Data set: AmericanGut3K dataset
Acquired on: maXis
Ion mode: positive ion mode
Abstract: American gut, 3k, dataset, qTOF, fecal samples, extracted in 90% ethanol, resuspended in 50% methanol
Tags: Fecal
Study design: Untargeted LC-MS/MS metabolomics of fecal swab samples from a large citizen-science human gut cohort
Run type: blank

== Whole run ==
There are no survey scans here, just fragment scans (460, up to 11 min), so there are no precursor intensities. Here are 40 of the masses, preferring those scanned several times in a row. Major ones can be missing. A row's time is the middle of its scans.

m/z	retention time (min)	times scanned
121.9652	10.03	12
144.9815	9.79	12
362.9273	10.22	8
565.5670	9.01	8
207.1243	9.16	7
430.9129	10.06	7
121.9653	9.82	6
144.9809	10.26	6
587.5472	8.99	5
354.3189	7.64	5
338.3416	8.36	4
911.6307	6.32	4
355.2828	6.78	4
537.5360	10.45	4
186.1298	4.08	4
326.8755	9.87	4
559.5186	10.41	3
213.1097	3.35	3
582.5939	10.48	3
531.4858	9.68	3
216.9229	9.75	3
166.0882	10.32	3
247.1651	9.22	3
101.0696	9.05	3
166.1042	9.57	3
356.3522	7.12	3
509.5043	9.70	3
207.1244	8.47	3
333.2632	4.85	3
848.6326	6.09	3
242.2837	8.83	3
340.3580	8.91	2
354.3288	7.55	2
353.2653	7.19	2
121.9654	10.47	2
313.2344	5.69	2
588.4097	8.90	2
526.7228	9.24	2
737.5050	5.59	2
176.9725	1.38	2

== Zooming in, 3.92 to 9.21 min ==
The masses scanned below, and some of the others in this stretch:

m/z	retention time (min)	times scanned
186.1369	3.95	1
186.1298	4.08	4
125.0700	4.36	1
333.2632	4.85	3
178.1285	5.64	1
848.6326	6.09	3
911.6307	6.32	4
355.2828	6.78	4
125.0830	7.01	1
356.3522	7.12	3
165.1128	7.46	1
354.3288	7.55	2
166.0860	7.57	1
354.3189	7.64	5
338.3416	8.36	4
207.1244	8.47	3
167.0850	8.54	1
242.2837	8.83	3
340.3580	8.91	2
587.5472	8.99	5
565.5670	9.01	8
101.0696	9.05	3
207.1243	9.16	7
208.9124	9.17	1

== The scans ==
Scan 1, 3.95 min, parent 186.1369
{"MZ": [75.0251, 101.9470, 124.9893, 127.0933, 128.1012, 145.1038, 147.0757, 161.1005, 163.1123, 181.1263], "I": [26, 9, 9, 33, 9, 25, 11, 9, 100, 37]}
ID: No formula scored well. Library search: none.

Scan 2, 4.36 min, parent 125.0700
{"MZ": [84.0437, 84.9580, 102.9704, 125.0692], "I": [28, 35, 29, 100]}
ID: Ion formula probably C6H9N2O+. This spectrum alone may not be enough to confirm it.

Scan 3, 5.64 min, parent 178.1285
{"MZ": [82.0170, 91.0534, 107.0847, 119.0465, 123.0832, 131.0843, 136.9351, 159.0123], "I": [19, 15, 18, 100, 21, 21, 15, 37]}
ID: No formula scored well. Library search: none.

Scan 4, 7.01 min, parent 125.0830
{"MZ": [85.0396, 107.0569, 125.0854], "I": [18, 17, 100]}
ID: Ion formula probably C5H9N4+. This scan alone may not settle the call.

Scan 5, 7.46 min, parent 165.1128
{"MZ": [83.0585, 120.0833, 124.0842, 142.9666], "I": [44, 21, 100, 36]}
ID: Ion formula probably C8H13N4+. This scan alone may not settle the call. Much of the strong signal is not assigned to this ion.

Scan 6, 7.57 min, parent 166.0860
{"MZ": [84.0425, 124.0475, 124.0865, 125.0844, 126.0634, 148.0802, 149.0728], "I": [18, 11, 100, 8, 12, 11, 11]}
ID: Ion formula probably C9H12NO2+. This scan alone may not settle the call.

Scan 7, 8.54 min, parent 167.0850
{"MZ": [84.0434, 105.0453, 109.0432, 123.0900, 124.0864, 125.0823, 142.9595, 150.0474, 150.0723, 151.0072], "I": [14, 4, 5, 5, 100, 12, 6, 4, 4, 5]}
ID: No formula scored well. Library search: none.

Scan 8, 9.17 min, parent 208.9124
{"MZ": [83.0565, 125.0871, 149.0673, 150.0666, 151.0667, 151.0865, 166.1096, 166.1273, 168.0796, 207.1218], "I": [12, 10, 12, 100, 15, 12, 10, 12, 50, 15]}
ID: No formula scored well. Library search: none.

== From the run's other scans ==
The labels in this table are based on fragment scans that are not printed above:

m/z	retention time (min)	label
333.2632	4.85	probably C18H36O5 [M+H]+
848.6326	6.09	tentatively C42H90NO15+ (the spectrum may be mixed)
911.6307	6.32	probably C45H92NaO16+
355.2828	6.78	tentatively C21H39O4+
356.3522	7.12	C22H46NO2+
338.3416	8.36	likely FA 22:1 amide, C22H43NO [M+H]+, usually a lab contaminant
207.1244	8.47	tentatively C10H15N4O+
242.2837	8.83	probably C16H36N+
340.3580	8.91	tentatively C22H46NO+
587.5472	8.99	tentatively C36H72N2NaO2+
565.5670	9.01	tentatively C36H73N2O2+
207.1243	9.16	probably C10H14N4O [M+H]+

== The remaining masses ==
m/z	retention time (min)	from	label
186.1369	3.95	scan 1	unknown
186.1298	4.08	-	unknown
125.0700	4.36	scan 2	tentatively C6H9N2O+
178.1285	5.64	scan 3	unknown
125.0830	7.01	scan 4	tentatively C5H9N4+
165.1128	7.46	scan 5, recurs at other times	tentatively C8H13N4+ (the spectrum may be mixed) (perhaps background, or a peak's tail)
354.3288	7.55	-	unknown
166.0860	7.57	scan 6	tentatively C9H12NO2+
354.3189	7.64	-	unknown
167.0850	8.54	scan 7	unknown
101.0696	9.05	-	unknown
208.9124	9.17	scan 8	unknown